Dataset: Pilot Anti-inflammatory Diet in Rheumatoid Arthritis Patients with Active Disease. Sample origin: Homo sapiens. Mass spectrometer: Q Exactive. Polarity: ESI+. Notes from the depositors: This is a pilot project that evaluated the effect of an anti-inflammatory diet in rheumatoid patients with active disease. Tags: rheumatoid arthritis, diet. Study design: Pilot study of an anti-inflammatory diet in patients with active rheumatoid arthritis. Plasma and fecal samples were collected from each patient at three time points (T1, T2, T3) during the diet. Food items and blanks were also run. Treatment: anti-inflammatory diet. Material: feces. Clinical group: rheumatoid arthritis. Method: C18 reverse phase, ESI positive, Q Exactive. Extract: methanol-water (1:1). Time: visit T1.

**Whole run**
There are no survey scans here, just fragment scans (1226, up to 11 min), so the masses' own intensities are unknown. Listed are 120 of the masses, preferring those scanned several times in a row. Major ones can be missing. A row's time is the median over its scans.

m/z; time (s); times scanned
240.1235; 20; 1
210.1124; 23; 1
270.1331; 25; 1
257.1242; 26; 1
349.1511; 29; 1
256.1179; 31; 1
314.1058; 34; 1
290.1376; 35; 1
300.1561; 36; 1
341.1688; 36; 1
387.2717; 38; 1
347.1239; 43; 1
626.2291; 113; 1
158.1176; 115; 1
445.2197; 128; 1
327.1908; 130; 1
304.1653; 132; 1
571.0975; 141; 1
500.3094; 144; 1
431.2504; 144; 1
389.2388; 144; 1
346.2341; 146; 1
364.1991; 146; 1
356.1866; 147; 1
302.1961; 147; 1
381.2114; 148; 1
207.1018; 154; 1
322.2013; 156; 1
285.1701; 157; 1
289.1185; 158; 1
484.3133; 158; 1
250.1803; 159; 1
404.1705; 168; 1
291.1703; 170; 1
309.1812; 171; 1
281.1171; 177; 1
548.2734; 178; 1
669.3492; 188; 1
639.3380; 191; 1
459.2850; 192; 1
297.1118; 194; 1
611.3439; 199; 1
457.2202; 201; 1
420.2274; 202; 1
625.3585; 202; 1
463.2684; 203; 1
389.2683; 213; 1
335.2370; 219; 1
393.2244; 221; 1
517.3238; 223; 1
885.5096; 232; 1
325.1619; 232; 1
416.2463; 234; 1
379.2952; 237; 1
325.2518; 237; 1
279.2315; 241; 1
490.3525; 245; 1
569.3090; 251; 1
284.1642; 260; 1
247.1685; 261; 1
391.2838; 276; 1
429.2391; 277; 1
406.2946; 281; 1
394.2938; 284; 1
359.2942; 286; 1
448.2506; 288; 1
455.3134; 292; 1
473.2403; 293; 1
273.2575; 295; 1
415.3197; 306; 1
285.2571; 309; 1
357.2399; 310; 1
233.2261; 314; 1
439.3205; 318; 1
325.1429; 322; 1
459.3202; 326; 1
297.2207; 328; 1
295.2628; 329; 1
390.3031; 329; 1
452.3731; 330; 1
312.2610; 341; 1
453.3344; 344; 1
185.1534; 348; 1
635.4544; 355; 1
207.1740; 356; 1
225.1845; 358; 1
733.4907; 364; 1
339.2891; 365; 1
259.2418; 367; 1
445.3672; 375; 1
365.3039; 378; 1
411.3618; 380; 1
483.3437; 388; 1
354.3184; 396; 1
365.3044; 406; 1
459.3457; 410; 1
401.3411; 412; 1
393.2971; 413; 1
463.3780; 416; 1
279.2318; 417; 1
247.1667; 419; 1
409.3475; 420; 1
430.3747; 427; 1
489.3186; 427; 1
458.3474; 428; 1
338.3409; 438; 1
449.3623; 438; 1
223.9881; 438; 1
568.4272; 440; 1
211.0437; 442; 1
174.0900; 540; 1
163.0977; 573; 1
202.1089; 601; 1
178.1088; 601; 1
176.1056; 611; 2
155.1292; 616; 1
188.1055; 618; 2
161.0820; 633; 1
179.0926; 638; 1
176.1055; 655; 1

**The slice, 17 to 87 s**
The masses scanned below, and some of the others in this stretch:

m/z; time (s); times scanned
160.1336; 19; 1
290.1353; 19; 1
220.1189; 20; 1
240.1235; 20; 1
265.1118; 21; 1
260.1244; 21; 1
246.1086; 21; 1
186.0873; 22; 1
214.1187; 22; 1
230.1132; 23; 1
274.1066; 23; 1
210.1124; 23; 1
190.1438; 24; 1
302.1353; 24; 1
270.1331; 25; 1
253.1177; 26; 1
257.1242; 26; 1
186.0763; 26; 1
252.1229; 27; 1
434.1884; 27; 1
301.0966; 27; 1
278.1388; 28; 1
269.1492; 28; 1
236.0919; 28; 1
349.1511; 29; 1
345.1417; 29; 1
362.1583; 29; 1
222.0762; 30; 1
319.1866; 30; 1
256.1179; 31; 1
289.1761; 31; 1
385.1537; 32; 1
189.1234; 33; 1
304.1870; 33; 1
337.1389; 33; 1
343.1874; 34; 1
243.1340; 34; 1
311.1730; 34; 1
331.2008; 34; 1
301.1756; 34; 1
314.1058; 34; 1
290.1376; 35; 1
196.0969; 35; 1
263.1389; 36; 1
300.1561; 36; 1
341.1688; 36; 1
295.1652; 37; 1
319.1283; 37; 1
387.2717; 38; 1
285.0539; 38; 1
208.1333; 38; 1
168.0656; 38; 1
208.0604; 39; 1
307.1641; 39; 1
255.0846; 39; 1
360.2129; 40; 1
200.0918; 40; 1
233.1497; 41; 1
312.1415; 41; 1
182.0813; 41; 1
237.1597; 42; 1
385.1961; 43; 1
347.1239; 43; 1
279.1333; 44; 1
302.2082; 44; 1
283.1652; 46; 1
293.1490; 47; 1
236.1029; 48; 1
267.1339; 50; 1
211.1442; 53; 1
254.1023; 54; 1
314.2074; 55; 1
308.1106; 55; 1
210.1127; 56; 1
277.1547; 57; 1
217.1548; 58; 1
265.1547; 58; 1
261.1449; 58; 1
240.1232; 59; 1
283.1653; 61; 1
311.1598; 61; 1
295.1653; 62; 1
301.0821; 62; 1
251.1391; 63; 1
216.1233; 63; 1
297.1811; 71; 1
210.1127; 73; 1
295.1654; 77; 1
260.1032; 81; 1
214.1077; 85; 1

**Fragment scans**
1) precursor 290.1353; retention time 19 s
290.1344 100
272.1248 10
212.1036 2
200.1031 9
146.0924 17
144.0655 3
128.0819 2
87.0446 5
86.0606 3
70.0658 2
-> Ion formula C11H20N3O6+; adduct and structure open.
Assigned peaks:
290.1344 C11H20N3O6+ (precursor)
272.1248 C11H18N3O5+ (H2O lost)
212.1036 C9H14N3O3+ (C2H6O3 lost)
200.1031 C8H14N3O3+ (C3H6O3 lost)
146.0924 C5H12N3O2+
144.0655 C6H10NO3+
128.0819 C5H10N3O+
87.0446 C4H7O2+
86.0606 C4H8NO+
70.0658 C4H8N+

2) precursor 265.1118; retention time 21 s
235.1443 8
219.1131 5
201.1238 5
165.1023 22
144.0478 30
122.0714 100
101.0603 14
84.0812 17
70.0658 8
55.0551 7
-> Ion formula C12H17N4OS+; adduct and structure open. Likely class: Diazines.
Assigned peaks:
165.1023 C9H13N2O+
144.0478 C6H10NOS+
122.0714 C6H8N3+
84.0812 C5H10N+
70.0658 C4H8N+
55.0551 C4H7+

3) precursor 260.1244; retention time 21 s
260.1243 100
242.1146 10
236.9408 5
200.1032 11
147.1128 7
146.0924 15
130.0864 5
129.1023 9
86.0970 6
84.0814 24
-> Likely formula C10H17N3O5 ([M+H]+, ion C10H18N3O5+).
Assigned peaks:
260.1243 C10H18N3O5+ (precursor)
242.1146 C10H16N3O4+ (H2O lost)
200.1032 C8H14N3O3+ (C2H4O2 lost)
147.1128 C6H15N2O2+
146.0924 C5H12N3O2+
130.0864 C6H12NO2+
129.1023 C6H13N2O+
86.0970 C5H12N+
84.0814 C5H10N+

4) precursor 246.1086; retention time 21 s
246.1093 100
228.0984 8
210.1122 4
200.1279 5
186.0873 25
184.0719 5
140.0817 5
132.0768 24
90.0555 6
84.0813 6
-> Ion formula C9H16N3O5+; adduct and structure open.
Assigned peaks:
246.1093 C9H16N3O5+ (precursor)
228.0984 C9H14N3O4+ (H2O lost)
186.0873 C7H12N3O3+ (C2H4O2 lost)
184.0719 C7H10N3O3+ (C2H6O2 lost)
140.0817 C6H10N3O+
132.0768 C4H10N3O2+
90.0555 C3H8NO2+
84.0813 C5H10N+

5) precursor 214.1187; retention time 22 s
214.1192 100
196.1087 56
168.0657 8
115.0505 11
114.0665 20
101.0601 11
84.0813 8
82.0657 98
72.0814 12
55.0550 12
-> Likely formula C9H15N3O3 ([M+H]+, ion C9H16N3O3+).
Assigned peaks:
214.1192 C9H16N3O3+ (precursor)
196.1087 C9H14N3O2+ (H2O lost)
168.0657 C8H10NO3+ (CH6N2 lost)
115.0505 C4H7N2O2+ (C5H9NO lost)
114.0665 C4H8N3O+
101.0601 C5H9O2+
84.0813 C5H10N+
82.0657 C5H8N+
72.0814 C4H10N+
55.0550 C4H7+

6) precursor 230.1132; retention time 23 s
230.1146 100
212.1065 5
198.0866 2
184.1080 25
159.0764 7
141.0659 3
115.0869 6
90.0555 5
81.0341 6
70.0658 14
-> Ion formula C9H16N3O4+; adduct and structure open.
Assigned peaks:
230.1146 C9H16N3O4+ (precursor)
198.0866 C8H12N3O3+ (CH4O lost)
184.1080 C8H14N3O2+ (CH2O2 lost)
159.0764 C6H11N2O3+ (C3H5NO lost)
141.0659 C6H9N2O2+ (C3H7NO2 lost)
115.0869 C5H11N2O+
90.0555 C3H8NO2+
81.0341 C5H5O+
70.0658 C4H8N+

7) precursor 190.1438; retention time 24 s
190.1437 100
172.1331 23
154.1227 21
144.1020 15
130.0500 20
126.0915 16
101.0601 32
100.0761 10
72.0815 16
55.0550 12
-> Likely formula C9H19NO3 ([M+H]+, ion C9H20NO3+).
Structure candidates for C9H19NO3 [M+H]+, most likely first:
0.08 CC(O)C(C)NCCCCC(=O)O (in silico)
0.07 5-(4-hydroxybutylamino)pentanoic acid, O=C(O)CCCCNCCCCO
0.85 something else
Assigned peaks:
190.1437 C9H20NO3+ (precursor)
172.1331 C9H18NO2+ (H2O lost)
154.1227 C9H16NO+ (2 H2O lost)
144.1020 C7H14NO2+ (C2H6O lost)
126.0915 C7H12NO+
101.0601 C5H9O2+ (C4H11NO lost)
100.0761 C5H10NO+ (C4H10O2 lost)
72.0815 C4H10N+
55.0550 C4H7+

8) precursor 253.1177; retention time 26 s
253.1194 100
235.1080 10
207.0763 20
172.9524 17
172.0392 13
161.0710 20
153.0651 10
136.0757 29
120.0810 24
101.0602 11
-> Likely formula C12H16N2O4 ([M+H]+, ion C12H17N2O4+).
Structure candidates for C12H16N2O4 [M+H]+, most likely first:
0.32 CC(N)C(=O)NC(Cc1ccc(O)cc1)C(=O)O
0.68 something else
Assigned peaks:
253.1194 C12H17N2O4+ (precursor)
235.1080 C12H15N2O3+ (H2O lost)
207.0763 C10H11N2O3+ (C2H6O lost)
172.0392 C10H6NO2+
161.0710 C9H9N2O+ (C3H8O3 lost)
153.0651 C7H9N2O2+
136.0757 C8H10NO+
120.0810 C8H10N+
101.0602 C5H9O2+

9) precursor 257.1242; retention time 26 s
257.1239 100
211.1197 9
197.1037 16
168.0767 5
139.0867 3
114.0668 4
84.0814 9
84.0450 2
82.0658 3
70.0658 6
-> Tentative composition C10H17N4O4+.
Assigned peaks:
257.1239 C10H17N4O4+ (precursor)
211.1197 C9H15N4O2+ (CH2O2 lost)
197.1037 C8H13N4O2+ (C2H4O2 lost)
168.0767 C7H10N3O2+ (C3H7NO2 lost)
139.0867 C7H11N2O+
114.0668 C4H8N3O+
84.0814 C5H10N+
84.0450 C4H6NO+
82.0658 C5H8N+
70.0658 C4H8N+

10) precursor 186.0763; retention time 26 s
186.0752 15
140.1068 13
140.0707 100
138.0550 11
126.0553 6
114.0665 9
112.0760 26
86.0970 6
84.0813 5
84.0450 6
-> Ion formula C8H12NO4+; adduct and structure open.
Assigned peaks:
186.0752 C8H12NO4+ (precursor)
140.0707 C7H10NO2+ (CH2O2 lost)
138.0550 C7H8NO2+ (CH4O2 lost)
126.0553 C6H8NO2+ (C2H4O2 lost)
112.0760 C6H10NO+ (C2H2O3 lost)
86.0970 C5H12N+ (C3O4 lost)
84.0813 C5H10N+
84.0450 C4H6NO+

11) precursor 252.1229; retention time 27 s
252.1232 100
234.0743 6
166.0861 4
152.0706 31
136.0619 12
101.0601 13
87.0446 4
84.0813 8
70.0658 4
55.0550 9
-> Ion formula C13H18NO4+; adduct and structure open.
Assigned peaks:
252.1232 C13H18NO4+ (precursor)
166.0861 C9H12NO2+ (C4H6O2 lost)
152.0706 C8H10NO2+
101.0601 C5H9O2+
87.0446 C4H7O2+
84.0813 C5H10N+
70.0658 C4H8N+
55.0550 C4H7+

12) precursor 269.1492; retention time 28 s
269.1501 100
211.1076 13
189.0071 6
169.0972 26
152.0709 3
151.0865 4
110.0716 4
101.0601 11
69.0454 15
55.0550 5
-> Tentative composition C13H21N2O4+.
Assigned peaks:
269.1501 C13H21N2O4+ (precursor)
211.1076 C10H15N2O3+ (C3H6O lost)
169.0972 C8H13N2O2+
152.0709 C8H10NO2+
151.0865 C8H11N2O+
101.0601 C5H9O2+
69.0454 C3H5N2+
55.0550 C4H7+

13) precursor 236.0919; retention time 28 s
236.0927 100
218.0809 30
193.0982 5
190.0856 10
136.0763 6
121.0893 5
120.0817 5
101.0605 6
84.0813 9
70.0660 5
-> Likely formula C12H13NO4 ([M+H]+, ion C12H14NO4+).
Assigned peaks:
236.0927 C12H14NO4+ (precursor)
218.0809 C12H12NO3+ (H2O lost)
190.0856 C11H12NO2+ (CH2O2 lost)
136.0763 C8H10NO+
121.0893 C8H11N+•
120.0817 C8H10N+
101.0605 C5H9O2+
84.0813 C5H10N+
70.0660 C4H8N+

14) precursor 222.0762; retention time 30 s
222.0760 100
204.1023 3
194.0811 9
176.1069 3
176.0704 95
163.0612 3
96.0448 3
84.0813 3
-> Likely formula C11H11NO4 ([M+H]+, ion C11H12NO4+).
Assigned peaks:
222.0760 C11H12NO4+ (precursor)
194.0811 C10H12NO3+ (CO lost)
176.0704 C10H10NO2+ (CH2O2 lost)

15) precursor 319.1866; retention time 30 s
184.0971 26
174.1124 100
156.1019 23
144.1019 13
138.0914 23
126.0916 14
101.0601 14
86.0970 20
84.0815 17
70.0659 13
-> Formula candidates: C14H27N2O6+ 0.66. If right, neutral C14H26N2O6, [M+H]+. Assuming C14H27N2O6+: fragments: 184.0971 C9H14NO3+, 174.1124 C8H16NO3+, 156.1019 C8H14NO2+, 144.1019 C7H14NO2+, 138.0914 C8H12NO+, 126.0916 C7H12NO+, 101.0601 C5H9O2+, 86.0970 C5H12N+, 84.0815 C5H10N+, 70.0659 C4H8N+.

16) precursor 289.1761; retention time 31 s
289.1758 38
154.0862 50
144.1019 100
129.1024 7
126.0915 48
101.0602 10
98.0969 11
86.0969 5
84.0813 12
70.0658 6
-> Likely formula C13H24N2O5 ([M+H]+, ion C13H25N2O5+).
Assigned peaks:
289.1758 C13H25N2O5+ (precursor)
154.0862 C8H12NO2+
144.1019 C7H14NO2+
129.1024 C6H13N2O+
126.0915 C7H12NO+
101.0602 C5H9O2+
98.0969 C6H12N+
86.0969 C5H12N+
84.0813 C5H10N+
70.0658 C4H8N+

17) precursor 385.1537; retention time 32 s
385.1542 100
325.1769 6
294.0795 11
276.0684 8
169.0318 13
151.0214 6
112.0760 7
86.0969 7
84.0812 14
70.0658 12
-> Formula candidates: C16H25N4O5S+ 0.71. If right, neutral C16H24N4O5S, [M+H]+. Assuming C16H25N4O5S+: assigned ions: 325.1769 C16H25N2O5+, 294.0795 C14H16NO4S+, 276.0684 C14H14NO3S+, 169.0318 C8H9O2S+, 151.0214 C8H7OS+, 112.0760 C6H10NO+, 86.0969 C5H12N+, 84.0812 C5H10N+, 70.0658 C4H8N+.

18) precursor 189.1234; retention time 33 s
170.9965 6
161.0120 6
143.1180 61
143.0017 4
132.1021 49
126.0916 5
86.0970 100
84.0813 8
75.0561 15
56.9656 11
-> Likely formula C8H16N2O3 ([M+H]+, ion C8H17N2O3+).
Structure candidates for C8H16N2O3 [M+H]+, most likely first:
0.15 Gly-Ile, CCC(C)C(NC(=O)CN)C(=O)O
0.12 Gly-Leu, CC(C)CC(NC(=O)CN)C(=O)O
0.73 something else
Assigned peaks:
143.1180 C7H15N2O+ (CH2O2 lost)
132.1021 C6H14NO2+ (C2H3NO lost)
126.0916 C7H12NO+ (CH5NO2 lost)
86.0970 C5H12N+
84.0813 C5H10N+
75.0561 C2H7N2O+

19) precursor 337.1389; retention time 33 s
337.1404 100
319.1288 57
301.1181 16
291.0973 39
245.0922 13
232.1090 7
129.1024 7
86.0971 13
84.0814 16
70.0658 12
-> Likely formula C16H20N2O6 ([M+H]+, ion C16H21N2O6+).
Assigned peaks:
337.1404 C16H21N2O6+ (precursor)
319.1288 C16H19N2O5+ (H2O lost)
301.1181 C16H17N2O4+ (2 H2O lost)
291.0973 C14H15N2O5+ (C2H6O lost)
245.0922 C13H13N2O3+ (C3H8O3 lost)
232.1090 C14H16O3+•
129.1024 C6H13N2O+
86.0971 C5H12N+
84.0814 C5H10N+
70.0658 C4H8N+

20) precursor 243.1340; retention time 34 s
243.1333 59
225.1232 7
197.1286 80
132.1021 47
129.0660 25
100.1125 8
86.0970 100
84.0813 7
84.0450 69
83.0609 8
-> Ion formula C11H19N2O4+; adduct and structure open.
Assigned peaks:
243.1333 C11H19N2O4+ (precursor)
225.1232 C11H17N2O3+ (H2O lost)
197.1286 C10H17N2O2+ (CH2O2 lost)
132.1021 C6H14NO2+
129.0660 C5H9N2O2+
100.1125 C6H14N+
86.0970 C5H12N+
84.0813 C5H10N+
84.0450 C4H6NO+
83.0609 C4H7N2+

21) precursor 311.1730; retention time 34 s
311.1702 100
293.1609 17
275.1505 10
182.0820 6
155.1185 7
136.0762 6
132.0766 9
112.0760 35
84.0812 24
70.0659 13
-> Fragments with one fitting formula: 155.1185 C8H15N2O+, 136.0762 C8H10NO+, 112.0760 C6H10NO+, 84.0812 C5H10N+, 70.0659 C4H8N+. Often a marker: 136.0762 (tyrosine immonium), 84.0812 (lysine or pipecolate immonium), 70.0659 (proline immonium); isomers are possible.

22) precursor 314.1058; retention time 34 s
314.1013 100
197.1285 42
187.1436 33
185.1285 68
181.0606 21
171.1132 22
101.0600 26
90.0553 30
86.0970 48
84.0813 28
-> Fragments with one fitting formula: 101.0600 C5H9O2+, 90.0553 C3H8NO2+, 86.0970 C5H12N+, 84.0813 C5H10N+. Often a marker: 86.0970 (leucine or isoleucine immonium), 84.0813 (lysine or pipecolate immonium); isomers are possible.

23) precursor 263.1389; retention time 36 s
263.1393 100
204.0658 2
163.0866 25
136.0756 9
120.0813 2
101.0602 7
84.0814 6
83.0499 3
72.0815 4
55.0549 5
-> Ion formula C14H19N2O3+; adduct and structure open.
Assigned peaks:
263.1393 C14H19N2O3+ (precursor)
204.0658 C11H10NO3+ (C3H9N lost)
163.0866 C9H11N2O+
136.0756 C8H10NO+
120.0813 C8H10N+
101.0602 C5H9O2+
84.0814 C5H10N+
83.0499 C5H7O+
72.0815 C4H10N+
55.0549 C4H7+

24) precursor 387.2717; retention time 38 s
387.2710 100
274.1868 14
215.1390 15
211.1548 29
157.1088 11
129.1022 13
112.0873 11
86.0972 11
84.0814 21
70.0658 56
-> Likely formula C17H34N6O4 ([M+H]+, ion C17H35N6O4+).
Structure candidates for C17H34N6O4 [M+H]+, most likely first:
0.18 Arg-Val-Ile, CCC(C)C(NC(=O)C(NC(=O)C(N)CCCN=C(N)N)C(C)C)C(=O)O
0.05 Arg-Val-Leu, CC(C)CC(NC(=O)C(NC(=O)C(N)CCCN=C(N)N)C(C)C)C(=O)O
0.77 something else
Assigned peaks:
387.2710 C17H35N6O4+ (precursor)
274.1868 C11H24N5O3+
215.1390 C10H19N2O3+
211.1548 C10H19N4O+
157.1088 C6H13N4O+
129.1022 C6H13N2O+
112.0873 C5H10N3+
86.0972 C5H12N+
84.0814 C5H10N+
70.0658 C4H8N+

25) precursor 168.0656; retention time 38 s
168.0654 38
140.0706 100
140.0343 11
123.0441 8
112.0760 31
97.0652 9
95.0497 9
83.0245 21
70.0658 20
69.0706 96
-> Ion formula C8H10NO3+; adduct and structure open.
Assigned peaks:
168.0654 C8H10NO3+ (precursor)
140.0706 C7H10NO2+ (CO lost)
140.0343 C6H6NO3+ (C2H4 lost)
123.0441 C7H7O2+ (CH3NO lost)
112.0760 C6H10NO+ (C2O2 lost)
97.0652 C6H9O+ (C2HNO2 lost)
95.0497 C6H7O+ (C2H3NO2 lost)
70.0658 C4H8N+ (C4H2O3 lost)
69.0706 C5H9+ (C3HNO3 lost)

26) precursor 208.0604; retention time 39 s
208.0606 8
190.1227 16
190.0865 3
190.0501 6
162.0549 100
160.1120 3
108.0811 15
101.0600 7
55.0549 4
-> Likely formula C10H9NO4 ([M+H]+, ion C10H10NO4+).
Assigned peaks:
208.0606 C10H10NO4+ (precursor)
190.0501 C10H8NO3+ (H2O lost)
162.0549 C9H8NO2+ (CH2O2 lost)
108.0811 C7H10N+ (C3O4 lost)
55.0549 C4H7+

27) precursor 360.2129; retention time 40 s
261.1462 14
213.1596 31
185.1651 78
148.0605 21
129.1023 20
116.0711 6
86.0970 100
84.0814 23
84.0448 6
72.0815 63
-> Likely formula C16H29N3O6 ([M+H]+, ion C16H30N3O6+).
Structure candidates for C16H29N3O6 [M+H]+, most likely first:
0.48 Ile-Val-Glu, CCC(C)C(N)C(=O)NC(C(=O)NC(CCC(=O)O)C(=O)O)C(C)C
0.06 Leu-Val-Glu, CC(C)CC(N)C(=O)NC(C(=O)NC(CCC(=O)O)C(=O)O)C(C)C
0.04 Val-Ile-Glu, CCC(C)C(NC(=O)C(N)C(C)C)C(=O)NC(CCC(=O)O)C(=O)O
0.42 something else
Assigned peaks:
213.1596 C11H21N2O2+
185.1651 C10H21N2O+
148.0605 C5H10NO4+
129.1023 C6H13N2O+
116.0711 C5H10NO2+
86.0970 C5H12N+
84.0814 C5H10N+
84.0448 C4H6NO+
72.0815 C4H10N+

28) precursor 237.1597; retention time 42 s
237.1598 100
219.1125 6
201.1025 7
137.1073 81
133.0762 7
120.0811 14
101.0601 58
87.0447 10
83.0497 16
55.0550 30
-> Ion formula C13H21N2O2+; adduct and structure open.
Assigned peaks:
237.1598 C13H21N2O2+ (precursor)
137.1073 C8H13N2+
133.0762 C8H9N2+
120.0811 C8H10N+
101.0601 C5H9O2+
87.0447 C4H7O2+
83.0497 C5H7O+
55.0550 C4H7+

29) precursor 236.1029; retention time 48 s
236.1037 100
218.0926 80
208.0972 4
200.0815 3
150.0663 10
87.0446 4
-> Likely formula C11H13N3O3 ([M+H]+, ion C11H14N3O3+).
Assigned peaks:
236.1037 C11H14N3O3+ (precursor)
218.0926 C11H12N3O2+ (H2O lost)
150.0663 C7H8N3O+ (C4H6O2 lost)
87.0446 C4H7O2+

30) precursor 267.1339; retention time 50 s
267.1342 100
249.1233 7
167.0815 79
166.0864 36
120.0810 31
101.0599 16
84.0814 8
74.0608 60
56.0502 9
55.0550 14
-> Likely formula C13H18N2O4 ([M+H]+, ion C13H19N2O4+).
Assigned peaks:
267.1342 C13H19N2O4+ (precursor)
249.1233 C13H17N2O3+ (H2O lost)
167.0815 C8H11N2O2+
166.0864 C9H12NO2+
120.0810 C8H10N+
101.0599 C5H9O2+
84.0814 C5H10N+
74.0608 C3H8NO+
56.0502 C3H6N+
55.0550 C4H7+

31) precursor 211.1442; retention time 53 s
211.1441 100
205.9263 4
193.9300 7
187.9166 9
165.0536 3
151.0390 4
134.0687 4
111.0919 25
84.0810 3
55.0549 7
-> Tentative composition C11H19N2O2+.
Assigned peaks:
211.1441 C11H19N2O2+ (precursor)
111.0919 C6H11N2+
84.0810 C5H10N+
55.0549 C4H7+

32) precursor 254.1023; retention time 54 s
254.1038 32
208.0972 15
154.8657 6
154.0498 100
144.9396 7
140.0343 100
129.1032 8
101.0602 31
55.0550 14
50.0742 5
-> Ion formula C12H16NO5+; adduct and structure open.
Assigned peaks:
254.1038 C12H16NO5+ (precursor)
208.0972 C11H14NO3+ (CH2O2 lost)
154.0498 C7H8NO3+
140.0343 C6H6NO3+
101.0602 C5H9O2+
55.0550 C4H7+

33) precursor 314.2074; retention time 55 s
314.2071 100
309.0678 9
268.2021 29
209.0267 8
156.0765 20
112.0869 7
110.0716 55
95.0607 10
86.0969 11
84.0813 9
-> Ion formula C15H28N3O4+; adduct and structure open.
Assigned peaks:
314.2071 C15H28N3O4+ (precursor)
268.2021 C14H26N3O2+ (CH2O2 lost)
156.0765 C6H10N3O2+
112.0869 C5H10N3+
110.0716 C5H8N3+
95.0607 C5H7N2+
86.0969 C5H12N+
84.0813 C5H10N+

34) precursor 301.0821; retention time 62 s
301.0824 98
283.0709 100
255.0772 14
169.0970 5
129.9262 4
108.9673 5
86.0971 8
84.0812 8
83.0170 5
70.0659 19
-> Likely formula C15H12N2O5 ([M+H]+, ion C15H13N2O5+).
Structure candidates for C15H12N2O5 [M+H]+, most likely first:
0.36 CN(C)c1ccc2nc3c(C(=O)O)cc(=O)c(O)c-3oc2c1
0.09 CC(=O)c1cc(N=Nc2ccc(O)c(C(=O)O)c2)ccc1O
0.07 5-[[4-(carboxymethyl)phenyl]diazenyl]-2-hydroxybenzoic acid, O=C(O)Cc1ccc(N=Nc2ccc(O)c(C(=O)O)c2)cc1
0.48 something else
Assigned peaks:
301.0824 C15H13N2O5+ (precursor)
283.0709 C15H11N2O4+ (H2O lost)
255.0772 C14H11N2O3+ (CH2O2 lost)

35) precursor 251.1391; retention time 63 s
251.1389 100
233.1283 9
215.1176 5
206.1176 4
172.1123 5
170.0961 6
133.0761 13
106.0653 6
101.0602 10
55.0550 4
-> Likely formula C13H18N2O3 ([M+H]+, ion C13H19N2O3+).
Assigned peaks:
251.1389 C13H19N2O3+ (precursor)
233.1283 C13H17N2O2+ (H2O lost)
215.1176 C13H15N2O+ (2 H2O lost)
206.1176 C12H16NO2+ (CH3NO lost)
172.1123 C12H14N+ (CH5NO3 lost)
170.0961 C12H12N+
133.0761 C8H9N2+
106.0653 C7H8N+
101.0602 C5H9O2+
55.0550 C4H7+

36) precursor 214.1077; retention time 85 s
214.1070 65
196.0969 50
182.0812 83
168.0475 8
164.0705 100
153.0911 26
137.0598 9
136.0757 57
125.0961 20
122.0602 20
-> Likely formula C10H15NO4 ([M+H]+, ion C10H16NO4+).
Assigned peaks:
214.1070 C10H16NO4+ (precursor)
196.0969 C10H14NO3+ (H2O lost)
182.0812 C9H12NO3+ (CH4O lost)
164.0705 C9H10NO2+
153.0911 C9H13O2+ (CH3NO2 lost)
137.0598 C8H9O2+ (C2H7NO2 lost)
136.0757 C8H10NO+ (C2H6O3 lost)
125.0961 C8H13O+ (C2H3NO3 lost)
122.0602 C7H8NO+ (C3H8O3 lost)

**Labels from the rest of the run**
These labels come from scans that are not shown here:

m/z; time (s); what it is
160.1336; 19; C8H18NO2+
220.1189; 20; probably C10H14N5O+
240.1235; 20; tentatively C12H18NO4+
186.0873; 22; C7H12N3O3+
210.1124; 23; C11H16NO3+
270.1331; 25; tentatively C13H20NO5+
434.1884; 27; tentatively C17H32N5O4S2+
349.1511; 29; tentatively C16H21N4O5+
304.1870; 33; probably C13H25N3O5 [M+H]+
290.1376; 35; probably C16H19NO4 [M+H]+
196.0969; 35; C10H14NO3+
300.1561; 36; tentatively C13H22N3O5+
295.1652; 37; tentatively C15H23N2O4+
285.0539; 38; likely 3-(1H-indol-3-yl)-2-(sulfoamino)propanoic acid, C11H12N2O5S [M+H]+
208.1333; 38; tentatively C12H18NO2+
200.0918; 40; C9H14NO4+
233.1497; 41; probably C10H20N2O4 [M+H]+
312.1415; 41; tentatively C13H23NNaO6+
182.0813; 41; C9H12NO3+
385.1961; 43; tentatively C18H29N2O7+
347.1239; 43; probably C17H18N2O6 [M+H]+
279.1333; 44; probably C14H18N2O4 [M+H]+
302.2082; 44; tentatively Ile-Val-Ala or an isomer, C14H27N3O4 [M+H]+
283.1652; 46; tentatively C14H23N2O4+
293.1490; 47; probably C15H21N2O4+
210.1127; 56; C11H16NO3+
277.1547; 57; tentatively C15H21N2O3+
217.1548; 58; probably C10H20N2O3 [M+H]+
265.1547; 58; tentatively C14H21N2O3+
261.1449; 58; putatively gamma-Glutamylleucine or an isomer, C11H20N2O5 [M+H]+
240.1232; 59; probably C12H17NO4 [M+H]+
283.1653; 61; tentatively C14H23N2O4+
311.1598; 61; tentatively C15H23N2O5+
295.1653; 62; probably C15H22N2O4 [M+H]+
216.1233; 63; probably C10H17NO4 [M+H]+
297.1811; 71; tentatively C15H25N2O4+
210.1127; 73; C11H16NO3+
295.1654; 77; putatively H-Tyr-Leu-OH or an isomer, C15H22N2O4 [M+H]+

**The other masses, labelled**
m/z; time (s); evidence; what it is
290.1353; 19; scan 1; C11H20N3O6+
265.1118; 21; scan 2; C12H17N4OS+
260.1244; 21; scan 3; probably C10H17N3O5 [M+H]+
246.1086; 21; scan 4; C9H16N3O5+
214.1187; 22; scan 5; probably C9H15N3O3 [M+H]+
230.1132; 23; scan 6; C9H16N3O4+
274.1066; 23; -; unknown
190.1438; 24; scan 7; probably C9H19NO3 [M+H]+
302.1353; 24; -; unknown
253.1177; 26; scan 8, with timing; probably [M+NH4]+ of the molecule that gives 236.0919 (C12H13NO4)
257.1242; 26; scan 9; tentatively C10H17N4O4+
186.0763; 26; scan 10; C8H12NO4+
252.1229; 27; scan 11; C13H18NO4+
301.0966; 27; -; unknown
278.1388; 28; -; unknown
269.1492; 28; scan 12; tentatively C13H21N2O4+
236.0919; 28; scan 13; probably C12H13NO4 [M+H]+
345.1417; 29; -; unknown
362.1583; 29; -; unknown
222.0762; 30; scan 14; probably C11H11NO4 [M+H]+
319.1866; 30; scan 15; unknown
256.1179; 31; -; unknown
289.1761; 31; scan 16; probably C13H24N2O5 [M+H]+
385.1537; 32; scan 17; unknown
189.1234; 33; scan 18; probably C8H16N2O3 [M+H]+
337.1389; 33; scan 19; probably C16H20N2O6 [M+H]+
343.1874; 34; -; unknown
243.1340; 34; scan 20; C11H19N2O4+
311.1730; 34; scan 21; unknown
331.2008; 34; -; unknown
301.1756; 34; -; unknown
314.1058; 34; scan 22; unknown
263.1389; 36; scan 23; C14H19N2O3+
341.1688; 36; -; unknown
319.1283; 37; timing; probably [M+H-H2O]+ of the molecule that gives 337.1389 (C16H20N2O6)
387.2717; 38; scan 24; probably C17H34N6O4 [M+H]+
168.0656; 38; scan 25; C8H10NO3+
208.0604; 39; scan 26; probably C10H9NO4 [M+H]+
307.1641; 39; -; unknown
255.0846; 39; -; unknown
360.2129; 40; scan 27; probably C16H29N3O6 [M+H]+
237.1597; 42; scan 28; C13H21N2O2+
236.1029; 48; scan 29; probably C11H13N3O3 [M+H]+
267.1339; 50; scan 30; probably C13H18N2O4 [M+H]+
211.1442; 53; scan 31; tentatively C11H19N2O2+
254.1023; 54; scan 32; C12H16NO5+
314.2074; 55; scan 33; C15H28N3O4+
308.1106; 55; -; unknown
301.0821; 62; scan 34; probably C15H12N2O5 [M+H]+
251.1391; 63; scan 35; probably C13H18N2O3 [M+H]+
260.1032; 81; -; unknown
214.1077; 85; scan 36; probably C10H15NO4 [M+H]+

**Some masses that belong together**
- At 28 s, 2 masses probably come from one molecule, C12H13NO4: 236.0919 [M+H]+ and 253.1177 [M+NH4]+.
- At 33 s, 2 masses probably come from one molecule, C16H20N2O6: 337.1389 [M+H]+ and 319.1283 [M+H-H2O]+.